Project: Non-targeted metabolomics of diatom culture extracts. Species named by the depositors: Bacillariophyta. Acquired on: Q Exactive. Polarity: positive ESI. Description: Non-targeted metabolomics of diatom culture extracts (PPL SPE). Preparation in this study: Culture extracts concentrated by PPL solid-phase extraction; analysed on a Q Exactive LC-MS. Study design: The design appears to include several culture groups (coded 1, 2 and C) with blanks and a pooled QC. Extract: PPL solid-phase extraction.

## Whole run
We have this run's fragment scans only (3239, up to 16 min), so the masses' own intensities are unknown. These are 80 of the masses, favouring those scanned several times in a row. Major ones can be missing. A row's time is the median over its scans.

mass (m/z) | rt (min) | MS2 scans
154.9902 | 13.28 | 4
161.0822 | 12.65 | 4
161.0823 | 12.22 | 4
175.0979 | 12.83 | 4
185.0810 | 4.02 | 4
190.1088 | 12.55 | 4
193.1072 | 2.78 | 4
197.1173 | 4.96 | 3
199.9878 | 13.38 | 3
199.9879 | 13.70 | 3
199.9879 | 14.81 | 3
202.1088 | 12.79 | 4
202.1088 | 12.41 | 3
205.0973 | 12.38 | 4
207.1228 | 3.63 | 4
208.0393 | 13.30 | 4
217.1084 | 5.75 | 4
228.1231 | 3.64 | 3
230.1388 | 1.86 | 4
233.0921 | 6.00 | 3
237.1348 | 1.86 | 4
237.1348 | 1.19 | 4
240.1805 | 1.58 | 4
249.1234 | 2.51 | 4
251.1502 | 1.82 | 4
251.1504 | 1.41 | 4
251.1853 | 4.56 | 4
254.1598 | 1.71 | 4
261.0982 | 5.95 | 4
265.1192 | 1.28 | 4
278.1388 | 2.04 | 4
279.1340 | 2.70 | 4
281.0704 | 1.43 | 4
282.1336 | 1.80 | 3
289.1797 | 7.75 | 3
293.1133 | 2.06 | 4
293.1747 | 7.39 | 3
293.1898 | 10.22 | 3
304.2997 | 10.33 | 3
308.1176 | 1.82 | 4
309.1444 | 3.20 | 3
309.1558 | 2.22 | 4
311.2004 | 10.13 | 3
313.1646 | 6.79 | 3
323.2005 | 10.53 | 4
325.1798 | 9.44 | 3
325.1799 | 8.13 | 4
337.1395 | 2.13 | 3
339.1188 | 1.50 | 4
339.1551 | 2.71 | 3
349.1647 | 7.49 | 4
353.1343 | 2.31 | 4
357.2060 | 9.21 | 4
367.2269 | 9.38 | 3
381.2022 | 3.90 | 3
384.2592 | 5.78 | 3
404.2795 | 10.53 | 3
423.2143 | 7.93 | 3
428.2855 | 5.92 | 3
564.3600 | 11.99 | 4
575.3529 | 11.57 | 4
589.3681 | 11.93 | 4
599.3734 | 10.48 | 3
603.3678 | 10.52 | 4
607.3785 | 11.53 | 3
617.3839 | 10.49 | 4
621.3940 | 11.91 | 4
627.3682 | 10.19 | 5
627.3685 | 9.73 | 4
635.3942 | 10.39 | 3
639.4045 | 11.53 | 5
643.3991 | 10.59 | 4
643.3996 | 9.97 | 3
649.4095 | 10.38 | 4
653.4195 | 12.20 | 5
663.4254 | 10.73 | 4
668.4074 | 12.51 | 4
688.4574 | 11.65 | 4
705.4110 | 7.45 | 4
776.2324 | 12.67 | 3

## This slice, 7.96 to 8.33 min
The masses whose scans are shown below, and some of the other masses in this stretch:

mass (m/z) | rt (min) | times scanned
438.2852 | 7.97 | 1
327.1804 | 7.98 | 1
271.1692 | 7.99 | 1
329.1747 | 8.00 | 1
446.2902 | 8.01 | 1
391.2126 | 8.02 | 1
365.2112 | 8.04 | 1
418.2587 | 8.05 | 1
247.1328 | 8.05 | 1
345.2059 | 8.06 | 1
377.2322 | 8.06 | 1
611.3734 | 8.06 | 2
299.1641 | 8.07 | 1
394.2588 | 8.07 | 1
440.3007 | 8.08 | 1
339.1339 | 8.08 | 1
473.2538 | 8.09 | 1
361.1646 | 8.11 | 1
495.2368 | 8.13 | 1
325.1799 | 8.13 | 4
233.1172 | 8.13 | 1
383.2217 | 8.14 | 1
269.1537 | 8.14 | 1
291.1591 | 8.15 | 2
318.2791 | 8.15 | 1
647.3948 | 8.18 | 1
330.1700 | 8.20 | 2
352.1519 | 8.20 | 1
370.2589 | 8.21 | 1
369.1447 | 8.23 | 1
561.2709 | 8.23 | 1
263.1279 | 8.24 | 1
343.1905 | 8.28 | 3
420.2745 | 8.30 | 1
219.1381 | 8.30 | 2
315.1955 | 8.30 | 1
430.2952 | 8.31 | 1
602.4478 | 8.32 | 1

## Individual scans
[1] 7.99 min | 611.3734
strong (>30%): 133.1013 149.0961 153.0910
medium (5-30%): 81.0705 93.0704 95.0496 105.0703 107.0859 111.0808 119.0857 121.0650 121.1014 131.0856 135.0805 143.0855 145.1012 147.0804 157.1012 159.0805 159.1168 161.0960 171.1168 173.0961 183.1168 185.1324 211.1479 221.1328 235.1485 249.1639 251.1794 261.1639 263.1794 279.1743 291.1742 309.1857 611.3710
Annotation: The ion is C40H51O5+. Another ion of the same compound would help confirm this.
Peak assignments:
81.0705 C6H9+
93.0704 C7H9+
95.0496 C6H7O+
105.0703 C8H9+
107.0859 C8H11+
111.0808 C7H11O+
119.0857 C9H11+
121.0650 C8H9O+
131.0856 C10H11+
143.0855 C11H11+
147.0804 C10H11O+
153.0910 C9H13O2+
157.1012 C12H13+
159.0805 C11H11O+
159.1168 C12H15+
161.0960 C11H13O+
171.1168 C13H15+
173.0961 C12H13O+
183.1168 C14H15+
185.1324 C14H17+
211.1479 C16H19+
221.1328 C17H17+
235.1485 C18H19+
249.1639 C19H21+
251.1794 C19H23+
261.1639 C20H21+
263.1794 C20H23+
279.1743 C20H23O+
291.1742 C21H23O+
309.1857 C21H25O2+
611.3710 C40H51O5+ (precursor)

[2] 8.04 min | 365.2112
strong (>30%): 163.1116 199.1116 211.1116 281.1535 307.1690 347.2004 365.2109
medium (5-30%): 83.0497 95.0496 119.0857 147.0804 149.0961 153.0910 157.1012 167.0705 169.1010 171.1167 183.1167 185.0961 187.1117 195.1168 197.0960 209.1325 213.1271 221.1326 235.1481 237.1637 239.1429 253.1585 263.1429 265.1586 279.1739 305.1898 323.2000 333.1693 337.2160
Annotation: The ion is C24H29O3+.
Peak assignments:
83.0497 C5H7O+
95.0496 C6H7O+
119.0857 C9H11+
147.0804 C10H11O+
153.0910 C9H13O2+
157.1012 C12H13+
163.1116 C11H15O+
167.0705 C9H11O3+ (loss of C15H18)
169.1010 C13H13+ (loss of C11H16O3)
171.1167 C13H15+ (loss of C11H14O3)
183.1167 C14H15+ (loss of C10H14O3)
185.0961 C13H13O+ (loss of C11H16O2)
187.1117 C13H15O+ (loss of C11H14O2)
195.1168 C15H15+ (loss of C9H14O3)
197.0960 C14H13O+ (loss of C10H16O2)
199.1116 C14H15O+ (loss of C10H14O2)
209.1325 C16H17+ (loss of C8H12O3)
211.1116 C15H15O+ (loss of C9H14O2)
213.1271 C15H17O+ (loss of C9H12O2)
221.1326 C17H17+ (loss of C7H12O3)
235.1481 C18H19+ (loss of C6H10O3)
237.1637 C18H21+ (loss of C6H8O3)
239.1429 C17H19O+ (loss of C7H10O2)
253.1585 C18H21O+ (loss of C6H8O2)
263.1429 C19H19O+ (loss of C5H10O2)
265.1586 C19H21O+ (loss of C5H8O2)
279.1739 C20H23O+ (loss of C4H6O2)
281.1535 C19H21O2+ (loss of C5H8O)
305.1898 C22H25O+ (loss of C2H4O2)
307.1690 C21H23O2+ (loss of C3H6O)
323.2000 C22H27O2+ (loss of C2H2O)
337.2160 C23H29O2+ (loss of CO)
347.2004 C24H27O2+ (loss of H2O)
365.2109 C24H29O3+ (precursor)

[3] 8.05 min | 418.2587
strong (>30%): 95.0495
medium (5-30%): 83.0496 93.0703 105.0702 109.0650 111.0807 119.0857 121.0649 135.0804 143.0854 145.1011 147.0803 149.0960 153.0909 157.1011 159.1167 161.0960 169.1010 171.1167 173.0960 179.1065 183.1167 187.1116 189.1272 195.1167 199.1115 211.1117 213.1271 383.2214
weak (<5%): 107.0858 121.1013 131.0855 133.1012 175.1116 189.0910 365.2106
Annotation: Ion C24H36NO5+, likely [M+NH4]+ of C24H32O5; structure open.
Peak assignments:
83.0496 C5H7O+
93.0703 C7H9+
95.0495 C6H7O+
105.0702 C8H9+
107.0858 C8H11+
109.0650 C7H9O+
111.0807 C7H11O+
119.0857 C9H11+
121.0649 C8H9O+
131.0855 C10H11+
143.0854 C11H11+
147.0803 C10H11O+
153.0909 C9H13O2+
157.1011 C12H13+
159.1167 C12H15+
161.0960 C11H13O+
169.1010 C13H13+
171.1167 C13H15+
173.0960 C12H13O+
175.1116 C12H15O+
179.1065 C11H15O2+
183.1167 C14H15+
187.1116 C13H15O+
189.0910 C12H13O2+
189.1272 C13H17O+
195.1167 C15H15+
199.1115 C14H15O+
211.1117 C15H15O+
213.1271 C15H17O+
365.2106 C24H29O3+ (loss of 2 H2O + NH3)
383.2214 C24H31O4+ (loss of H2O + NH3)

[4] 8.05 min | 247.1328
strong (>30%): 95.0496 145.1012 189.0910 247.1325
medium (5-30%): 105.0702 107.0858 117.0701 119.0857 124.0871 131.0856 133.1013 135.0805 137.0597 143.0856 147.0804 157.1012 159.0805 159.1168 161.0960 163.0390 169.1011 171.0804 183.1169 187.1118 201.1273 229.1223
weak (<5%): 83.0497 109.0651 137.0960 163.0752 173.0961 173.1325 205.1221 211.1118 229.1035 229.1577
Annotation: The ion is C15H19O3+.
Peak assignments:
83.0497 C5H7O+ (loss of C10H12O2)
95.0496 C6H7O+ (loss of C9H12O2)
105.0702 C8H9+ (loss of C7H10O3)
107.0858 C8H11+ (loss of C7H8O3)
109.0651 C7H9O+ (loss of C8H10O2)
117.0701 C9H9+ (loss of C6H10O3)
119.0857 C9H11+ (loss of C6H8O3)
131.0856 C10H11+ (loss of C5H8O3)
137.0597 C8H9O2+ (loss of C7H10O)
137.0960 C9H13O+ (loss of C6H6O2)
143.0856 C11H11+ (loss of C4H8O3)
147.0804 C10H11O+ (loss of C5H8O2)
157.1012 C12H13+ (loss of C3H6O3)
159.0805 C11H11O+ (loss of C4H8O2)
159.1168 C12H15+ (loss of C3H4O3)
161.0960 C11H13O+ (loss of C4H6O2)
163.0390 C9H7O3+ (loss of C6H12)
163.0752 C10H11O2+ (loss of C5H8O)
169.1011 C13H13+ (loss of C2H6O3)
171.0804 C12H11O+ (loss of C3H8O2)
173.0961 C12H13O+ (loss of C3H6O2)
173.1325 C13H17+ (loss of C2H2O3)
183.1169 C14H15+ (loss of CH2O2 + H2O)
187.1118 C13H15O+ (loss of C2H4O2)
189.0910 C12H13O2+ (loss of C3H6O)
201.1273 C14H17O+ (loss of CH2O2)
211.1118 C15H15O+ (loss of 2 H2O)
229.1223 C15H17O2+ (loss of H2O)
247.1325 C15H19O3+ (precursor)

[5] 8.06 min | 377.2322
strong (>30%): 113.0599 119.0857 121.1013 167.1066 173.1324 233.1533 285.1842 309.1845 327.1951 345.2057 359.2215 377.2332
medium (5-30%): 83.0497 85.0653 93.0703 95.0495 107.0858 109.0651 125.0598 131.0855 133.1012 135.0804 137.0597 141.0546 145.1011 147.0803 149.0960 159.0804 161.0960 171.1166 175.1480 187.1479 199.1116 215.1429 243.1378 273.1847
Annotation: The ion is C22H33O5+.
Peak assignments:
83.0497 C5H7O+
85.0653 C5H9O+
93.0703 C7H9+
95.0495 C6H7O+
107.0858 C8H11+
109.0651 C7H9O+
113.0599 C6H9O2+
119.0857 C9H11+
125.0598 C7H9O2+
131.0855 C10H11+
137.0597 C8H9O2+
141.0546 C7H9O3+
147.0803 C10H11O+
159.0804 C11H11O+
161.0960 C11H13O+
167.1066 C10H15O2+
171.1166 C13H15+
173.1324 C13H17+
175.1480 C13H19+
187.1479 C14H19+ (loss of C8H14O5)
199.1116 C14H15O+ (loss of C8H18O4)
215.1429 C15H19O+ (loss of C7H14O4)
233.1533 C15H21O2+ (loss of C7H12O3)
243.1378 C16H19O2+ (loss of C6H14O3)
273.1847 C18H25O2+ (loss of C4H8O3)
285.1842 C19H25O2+ (loss of C3H8O3)
309.1845 C21H25O2+
327.1951 C21H27O3+
345.2057 C21H29O4+ (loss of CH4O)
359.2215 C22H31O4+ (loss of H2O)
377.2332 C22H33O5+ (precursor)

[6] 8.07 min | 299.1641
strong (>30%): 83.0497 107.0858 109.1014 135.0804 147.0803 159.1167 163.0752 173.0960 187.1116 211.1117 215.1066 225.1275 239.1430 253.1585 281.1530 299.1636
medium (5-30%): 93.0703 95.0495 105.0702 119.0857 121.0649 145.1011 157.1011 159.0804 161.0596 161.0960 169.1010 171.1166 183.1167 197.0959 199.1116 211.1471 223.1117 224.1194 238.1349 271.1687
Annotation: The ion is C19H23O3+.
Peak assignments:
83.0497 C5H7O+
93.0703 C7H9+
95.0495 C6H7O+
105.0702 C8H9+ (loss of C11H14O3)
107.0858 C8H11+ (loss of C11H12O3)
109.1014 C8H13+ (loss of C11H10O3)
119.0857 C9H11+ (loss of C10H12O3)
121.0649 C8H9O+ (loss of C11H14O2)
147.0803 C10H11O+ (loss of C9H12O2)
157.1011 C12H13+ (loss of C7H10O3)
159.0804 C11H11O+ (loss of C8H12O2)
159.1167 C12H15+ (loss of C7H8O3)
161.0596 C10H9O2+ (loss of C9H14O)
161.0960 C11H13O+ (loss of C8H10O2)
163.0752 C10H11O2+ (loss of C9H12O)
169.1010 C13H13+ (loss of C6H10O3)
171.1166 C13H15+ (loss of C6H8O3)
173.0960 C12H13O+ (loss of C7H10O2)
183.1167 C14H15+ (loss of C5H8O3)
187.1116 C13H15O+ (loss of C6H8O2)
197.0959 C14H13O+ (loss of C5H10O2)
199.1116 C14H15O+ (loss of C5H8O2)
211.1117 C15H15O+ (loss of C4H8O2)
215.1066 C14H15O2+ (loss of C5H8O)
223.1117 C16H15O+ (loss of C3H8O2)
224.1194 C16H16O+•
225.1275 C16H17O+ (loss of C3H6O2)
238.1349 C17H18O+•
239.1430 C17H19O+ (loss of C2H4O2)
253.1585 C18H21O+ (loss of CH2O2)
271.1687 C18H23O2+ (loss of CO)
281.1530 C19H21O2+ (loss of H2O)
299.1636 C19H23O3+ (precursor)

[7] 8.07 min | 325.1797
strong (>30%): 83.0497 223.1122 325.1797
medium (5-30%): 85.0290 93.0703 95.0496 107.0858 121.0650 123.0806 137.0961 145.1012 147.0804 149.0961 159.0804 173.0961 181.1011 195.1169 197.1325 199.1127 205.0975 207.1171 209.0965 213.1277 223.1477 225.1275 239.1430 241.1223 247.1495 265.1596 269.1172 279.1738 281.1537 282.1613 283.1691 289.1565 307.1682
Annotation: The ion is C21H25O3+. Class: Steroids and steroid derivatives.
Possible structures for C21H26O4 [M+H-H2O]+ (probability):
0.12 CC(=O)C12OC1CC1C3CCC4=CC(=O)CCC4(C)C3C(=O)CC12C
0.88 not listed
Peak assignments:
83.0497 C5H7O+
85.0290 C4H5O2+
93.0703 C7H9+
95.0496 C6H7O+
107.0858 C8H11+
121.0650 C8H9O+
137.0961 C9H13O+ (loss of C12H12O2)
147.0804 C10H11O+ (loss of C11H14O2)
159.0804 C11H11O+ (loss of C10H14O2)
173.0961 C12H13O+ (loss of C9H12O2)
181.1011 C14H13+ (loss of C7H12O3)
195.1169 C15H15+ (loss of C6H10O3)
197.1325 C15H17+ (loss of C6H8O3)
199.1127 C14H15O+ (loss of C7H10O2)
207.1171 C16H15+ (loss of C5H10O3)
209.0965 C15H13O+ (loss of C6H12O2)
213.1277 C15H17O+ (loss of C6H8O2)
223.1122 C16H15O+ (loss of C5H10O2)
223.1477 C17H19+ (loss of C4H6O3)
225.1275 C16H17O+ (loss of C5H8O2)
239.1430 C17H19O+ (loss of C4H6O2)
241.1223 C16H17O2+ (loss of C5H8O)
265.1596 C19H21O+ (loss of C2H4O2)
269.1172 C17H17O3+ (loss of C4H8)
279.1738 C20H23O+ (loss of CH2O2)
281.1537 C19H21O2+ (loss of C2H4O)
282.1613 C19H22O2+•
283.1691 C19H23O2+ (loss of C2H2O)
325.1797 C21H25O3+ (precursor)

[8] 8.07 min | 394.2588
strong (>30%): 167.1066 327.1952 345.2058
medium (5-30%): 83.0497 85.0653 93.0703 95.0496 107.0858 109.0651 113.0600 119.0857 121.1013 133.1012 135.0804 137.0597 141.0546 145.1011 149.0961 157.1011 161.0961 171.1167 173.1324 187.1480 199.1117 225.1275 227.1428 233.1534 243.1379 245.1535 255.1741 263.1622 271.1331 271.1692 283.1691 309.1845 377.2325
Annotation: The ion is C22H36NO5+.
Peak assignments:
83.0497 C5H7O+
85.0653 C5H9O+
93.0703 C7H9+
95.0496 C6H7O+
107.0858 C8H11+
109.0651 C7H9O+
113.0600 C6H9O2+
119.0857 C9H11+
137.0597 C8H9O2+
141.0546 C7H9O3+
157.1011 C12H13+
161.0961 C11H13O+
167.1066 C10H15O2+
171.1167 C13H15+
173.1324 C13H17+
187.1480 C14H19+
199.1117 C14H15O+
233.1534 C15H21O2+ (loss of C7H15NO3)
245.1535 C16H21O2+ (loss of C6H15NO3)
283.1691 C19H23O2+
309.1845 C21H25O2+
327.1952 C21H27O3+
345.2058 C21H29O4+
377.2325 C22H33O5+ (loss of NH3)

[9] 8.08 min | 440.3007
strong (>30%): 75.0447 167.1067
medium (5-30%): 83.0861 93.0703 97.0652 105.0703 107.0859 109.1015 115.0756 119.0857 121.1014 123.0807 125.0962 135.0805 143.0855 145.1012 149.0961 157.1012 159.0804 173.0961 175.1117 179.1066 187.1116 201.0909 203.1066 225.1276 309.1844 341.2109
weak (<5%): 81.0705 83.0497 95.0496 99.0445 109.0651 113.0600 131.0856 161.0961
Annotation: Ion C24H42NO6+, likely [M+NH4]+ of C24H38O6; structure open.
Peak assignments:
75.0447 C3H7O2+
81.0705 C6H9+
83.0497 C5H7O+
83.0861 C6H11+
93.0703 C7H9+
95.0496 C6H7O+
97.0652 C6H9O+
99.0445 C5H7O2+
105.0703 C8H9+
107.0859 C8H11+
109.0651 C7H9O+
109.1015 C8H13+
113.0600 C6H9O2+
115.0756 C6H11O2+
119.0857 C9H11+
125.0962 C8H13O+
131.0856 C10H11+
143.0855 C11H11+
157.1012 C12H13+
159.0804 C11H11O+
161.0961 C11H13O+
167.1067 C10H15O2+
173.0961 C12H13O+
175.1117 C12H15O+
179.1066 C11H15O2+
187.1116 C13H15O+
201.0909 C13H13O2+
203.1066 C13H15O2+
225.1276 C16H17O+
309.1844 C21H25O2+
341.2109 C22H29O3+

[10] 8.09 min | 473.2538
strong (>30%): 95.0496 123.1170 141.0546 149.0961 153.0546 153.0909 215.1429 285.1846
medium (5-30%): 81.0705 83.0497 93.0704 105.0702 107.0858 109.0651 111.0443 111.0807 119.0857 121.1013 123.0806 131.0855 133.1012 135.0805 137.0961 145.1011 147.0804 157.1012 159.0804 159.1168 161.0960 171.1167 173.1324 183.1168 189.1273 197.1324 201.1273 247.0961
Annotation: Ion C27H37O7+, likely [M+H]+ of C27H36O7; structure open.
Peak assignments:
81.0705 C6H9+
83.0497 C5H7O+
93.0704 C7H9+
95.0496 C6H7O+
105.0702 C8H9+
107.0858 C8H11+
109.0651 C7H9O+
111.0443 C6H7O2+
111.0807 C7H11O+
119.0857 C9H11+
123.1170 C9H15+
131.0855 C10H11+
137.0961 C9H13O+
141.0546 C7H9O3+
147.0804 C10H11O+
153.0546 C8H9O3+
153.0909 C9H13O2+
157.1012 C12H13+
159.0804 C11H11O+
159.1168 C12H15+
161.0960 C11H13O+
171.1167 C13H15+
173.1324 C13H17+
183.1168 C14H15+
189.1273 C13H17O+
197.1324 C15H17+
201.1273 C14H17O+
215.1429 C15H19O+
247.0961 C14H15O4+
285.1846 C19H25O2+ (loss of C8H12O5)

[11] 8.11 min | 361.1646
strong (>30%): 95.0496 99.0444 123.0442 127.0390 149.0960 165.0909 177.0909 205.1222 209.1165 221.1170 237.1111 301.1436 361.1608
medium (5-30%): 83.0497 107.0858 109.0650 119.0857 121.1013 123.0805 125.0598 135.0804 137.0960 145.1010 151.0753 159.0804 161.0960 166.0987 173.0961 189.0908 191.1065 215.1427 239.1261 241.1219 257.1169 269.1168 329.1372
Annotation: Ion C20H25O6+, likely [M+H]+ of C20H24O6; structure open.
Peak assignments:
83.0497 C5H7O+
95.0496 C6H7O+
99.0444 C5H7O2+
107.0858 C8H11+
109.0650 C7H9O+
119.0857 C9H11+
123.0442 C7H7O2+
125.0598 C7H9O2+
127.0390 C6H7O3+
137.0960 C9H13O+
151.0753 C9H11O2+
159.0804 C11H11O+
161.0960 C11H13O+
165.0909 C10H13O2+ (loss of C10H12O4)
166.0987 C10H14O2+•
173.0961 C12H13O+ (loss of C8H12O5)
177.0909 C11H13O2+ (loss of C9H12O4)
189.0908 C12H13O2+ (loss of C8H12O4)
191.1065 C12H15O2+ (loss of C8H10O4)
205.1222 C13H17O2+ (loss of C7H8O4)
209.1165 C12H17O3+ (loss of C8H8O3)
215.1427 C15H19O+ (loss of C5H6O5)
221.1170 C13H17O3+ (loss of C7H8O3)
241.1219 C16H17O2+ (loss of C4H8O4)
257.1169 C16H17O3+ (loss of C4H8O3)
269.1168 C17H17O3+ (loss of C3H8O3)
301.1436 C18H21O4+ (loss of C2H4O2)
361.1608 C20H25O6+ (precursor)

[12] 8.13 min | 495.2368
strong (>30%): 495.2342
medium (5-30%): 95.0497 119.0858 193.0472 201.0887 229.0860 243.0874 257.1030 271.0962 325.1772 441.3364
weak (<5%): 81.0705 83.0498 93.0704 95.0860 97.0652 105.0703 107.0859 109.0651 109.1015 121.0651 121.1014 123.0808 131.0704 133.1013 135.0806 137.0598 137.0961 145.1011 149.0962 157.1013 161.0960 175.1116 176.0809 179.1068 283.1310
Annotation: Elutes with scan 10, and the two masses fit one molecule, C27H36O7, as [M+H]+ there and [M+Na]+ here. Going by this scan only: Low-mass fragments fit 157.1013 C12H13+, 137.0961 C9H13O+, 137.0598 C8H9O2+, 131.0704 C6H11O3+, 121.0651 C8H9O+, 119.0858 C9H11+, 109.1015 C8H13+, 109.0651 C7H9O+, 107.0859 C8H11+, 105.0703 C8H9+, 97.0652 C6H9O+. No confident formula. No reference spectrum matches.

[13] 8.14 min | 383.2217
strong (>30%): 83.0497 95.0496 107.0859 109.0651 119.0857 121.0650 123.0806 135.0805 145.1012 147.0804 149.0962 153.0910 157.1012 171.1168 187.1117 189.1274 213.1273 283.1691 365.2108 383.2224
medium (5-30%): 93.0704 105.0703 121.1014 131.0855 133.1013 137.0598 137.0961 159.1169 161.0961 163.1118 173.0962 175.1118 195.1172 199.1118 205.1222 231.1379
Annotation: The ion is C24H31O4+.
Peak assignments:
83.0497 C5H7O+
93.0704 C7H9+
95.0496 C6H7O+
105.0703 C8H9+
107.0859 C8H11+
109.0651 C7H9O+
119.0857 C9H11+
121.0650 C8H9O+
131.0855 C10H11+
137.0598 C8H9O2+
137.0961 C9H13O+
147.0804 C10H11O+
153.0910 C9H13O2+
157.1012 C12H13+
159.1169 C12H15+
161.0961 C11H13O+
163.1118 C11H15O+
171.1168 C13H15+
173.0962 C12H13O+
175.1118 C12H15O+
187.1117 C13H15O+ (loss of C11H16O3)
189.1274 C13H17O+ (loss of C11H14O3)
195.1172 C15H15+ (loss of C9H16O4)
199.1118 C14H15O+ (loss of C10H16O3)
205.1222 C13H17O2+ (loss of C11H14O2)
213.1273 C15H17O+ (loss of C9H14O3)
231.1379 C15H19O2+ (loss of C9H12O2)
283.1691 C19H23O2+ (loss of C5H8O2)
365.2108 C24H29O3+ (loss of H2O)
383.2224 C24H31O4+ (precursor)

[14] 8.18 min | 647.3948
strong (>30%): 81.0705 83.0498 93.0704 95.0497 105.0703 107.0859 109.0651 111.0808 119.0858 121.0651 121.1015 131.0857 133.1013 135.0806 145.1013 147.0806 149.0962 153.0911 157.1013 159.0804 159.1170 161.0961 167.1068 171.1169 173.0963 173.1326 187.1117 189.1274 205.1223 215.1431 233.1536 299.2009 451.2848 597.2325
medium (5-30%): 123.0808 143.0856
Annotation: Best ion formula, uncertain: C40H55O7+.
Peak assignments:
81.0705 C6H9+
83.0498 C5H7O+
93.0704 C7H9+
95.0497 C6H7O+
105.0703 C8H9+
107.0859 C8H11+
109.0651 C7H9O+
111.0808 C7H11O+
119.0858 C9H11+
121.0651 C8H9O+
131.0857 C10H11+
143.0856 C11H11+
147.0806 C10H11O+
153.0911 C9H13O2+
157.1013 C12H13+
159.0804 C11H11O+
159.1170 C12H15+
161.0961 C11H13O+
167.1068 C10H15O2+
171.1169 C13H15+
173.0963 C12H13O+
173.1326 C13H17+
187.1117 C13H15O+
189.1274 C13H17O+
205.1223 C13H17O2+
215.1431 C15H19O+
233.1536 C15H21O2+
299.2009 C20H27O2+
451.2848 C29H39O4+ (loss of C11H16O3)

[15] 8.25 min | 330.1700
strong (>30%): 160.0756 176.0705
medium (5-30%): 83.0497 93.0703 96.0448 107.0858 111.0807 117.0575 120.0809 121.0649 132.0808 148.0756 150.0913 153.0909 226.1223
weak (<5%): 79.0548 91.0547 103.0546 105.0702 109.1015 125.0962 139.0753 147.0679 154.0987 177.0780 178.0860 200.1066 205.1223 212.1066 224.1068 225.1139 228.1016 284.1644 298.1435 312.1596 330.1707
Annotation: Ion C19H24NO4+, likely [M+H]+ of C19H23NO4; structure open.
Peak assignments:
83.0497 C5H7O+
93.0703 C7H9+
96.0448 C5H6NO+
107.0858 C8H11+
111.0807 C7H11O+
120.0809 C8H10N+
121.0649 C8H9O+
132.0808 C9H10N+ (loss of C10H14O4)
148.0756 C9H10NO+ (loss of C10H14O3)
150.0913 C9H12NO+ (loss of C10H12O3)
153.0909 C9H13O2+ (loss of C10H11NO2)
160.0756 C10H10NO+ (loss of C9H14O3)
176.0705 C10H10NO2+ (loss of C9H14O2)
205.1223 C13H17O2+ (loss of C6H7NO2)
226.1223 C15H16NO+ (loss of C4H8O3)
330.1707 C19H24NO4+ (precursor)

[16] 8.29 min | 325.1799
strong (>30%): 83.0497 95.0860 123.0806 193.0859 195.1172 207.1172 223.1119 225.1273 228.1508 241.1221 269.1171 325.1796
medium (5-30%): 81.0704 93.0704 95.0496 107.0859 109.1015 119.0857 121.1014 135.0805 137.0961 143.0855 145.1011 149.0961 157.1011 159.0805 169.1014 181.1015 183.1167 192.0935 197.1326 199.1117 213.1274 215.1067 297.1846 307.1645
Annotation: The ion is C21H25O3+.
Peak assignments:
81.0704 C6H9+
83.0497 C5H7O+
93.0704 C7H9+
95.0496 C6H7O+
95.0860 C7H11+
107.0859 C8H11+
109.1015 C8H13+
119.0857 C9H11+
137.0961 C9H13O+ (loss of C12H12O2)
143.0855 C11H11+ (loss of C10H14O3)
157.1011 C12H13+ (loss of C9H12O3)
159.0805 C11H11O+ (loss of C10H14O2)
169.1014 C13H13+ (loss of C8H12O3)
181.1015 C14H13+ (loss of C7H12O3)
183.1167 C14H15+ (loss of C7H10O3)
192.0935 C15H12+•
193.0859 C11H13O3+ (loss of C10H12)
195.1172 C15H15+ (loss of C6H10O3)
197.1326 C15H17+ (loss of C6H8O3)
199.1117 C14H15O+ (loss of C7H10O2)
207.1172 C16H15+ (loss of C5H10O3)
213.1274 C15H17O+ (loss of C6H8O2)
215.1067 C14H15O2+ (loss of C7H10O)
223.1119 C16H15O+ (loss of C5H10O2)
225.1273 C16H17O+ (loss of C5H8O2)
228.1508 C16H20O+•
241.1221 C16H17O2+ (loss of C5H8O)
269.1171 C17H17O3+ (loss of C4H8)
297.1846 C20H25O2+ (loss of CO)
325.1796 C21H25O3+ (precursor)

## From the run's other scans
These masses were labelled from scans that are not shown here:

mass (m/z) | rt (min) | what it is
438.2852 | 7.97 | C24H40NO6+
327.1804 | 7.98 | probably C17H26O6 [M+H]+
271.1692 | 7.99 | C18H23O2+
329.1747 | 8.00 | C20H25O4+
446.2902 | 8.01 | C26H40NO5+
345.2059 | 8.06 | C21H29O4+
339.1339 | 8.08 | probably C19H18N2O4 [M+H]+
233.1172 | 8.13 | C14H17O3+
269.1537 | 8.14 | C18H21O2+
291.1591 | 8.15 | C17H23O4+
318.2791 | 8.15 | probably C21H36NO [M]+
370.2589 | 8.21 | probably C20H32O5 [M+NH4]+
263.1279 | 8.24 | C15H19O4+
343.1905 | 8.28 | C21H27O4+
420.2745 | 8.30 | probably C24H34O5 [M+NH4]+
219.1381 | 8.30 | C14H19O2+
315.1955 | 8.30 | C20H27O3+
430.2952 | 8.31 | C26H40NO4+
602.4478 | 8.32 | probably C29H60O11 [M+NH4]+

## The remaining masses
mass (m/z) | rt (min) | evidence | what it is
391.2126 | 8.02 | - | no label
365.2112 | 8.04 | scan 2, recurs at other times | C24H29O3+ (perhaps background, or a peak's tail)
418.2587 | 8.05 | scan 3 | probably C24H32O5 [M+NH4]+
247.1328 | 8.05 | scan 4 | C15H19O3+
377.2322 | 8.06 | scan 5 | C22H33O5+
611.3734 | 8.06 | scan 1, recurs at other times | probably C40H51O5+ (perhaps background, or a peak's tail)
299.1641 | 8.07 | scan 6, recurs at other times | C19H23O3+ (perhaps background, or a peak's tail)
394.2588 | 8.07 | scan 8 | C22H36NO5+
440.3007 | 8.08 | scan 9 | probably C24H38O6 [M+NH4]+
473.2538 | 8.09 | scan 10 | probably C27H36O7 [M+H]+
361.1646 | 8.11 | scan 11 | probably C20H24O6 [M+H]+
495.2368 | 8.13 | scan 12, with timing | probably [M+Na]+ of the molecule that gives 473.2538 (C27H36O7)
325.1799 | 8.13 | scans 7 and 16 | C21H25O3+
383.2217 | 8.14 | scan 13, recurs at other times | C24H31O4+ (perhaps background, or a peak's tail)
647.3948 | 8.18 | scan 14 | tentatively C40H55O7+
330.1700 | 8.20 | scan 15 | probably C19H23NO4 [M+H]+
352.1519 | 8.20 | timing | probably [M+Na]+ of the molecule that gives 330.1700 (C19H23NO4)
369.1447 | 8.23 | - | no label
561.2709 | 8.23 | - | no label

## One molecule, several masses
- At 8.09 min, 2 masses probably come from one molecule, C27H36O7: 473.2538 [M+H]+ and 495.2368 [M+Na]+.
- At 8.20 min, 2 masses probably come from one molecule, C19H23NO4: 330.1700 [M+H]+ and 352.1519 [M+Na]+.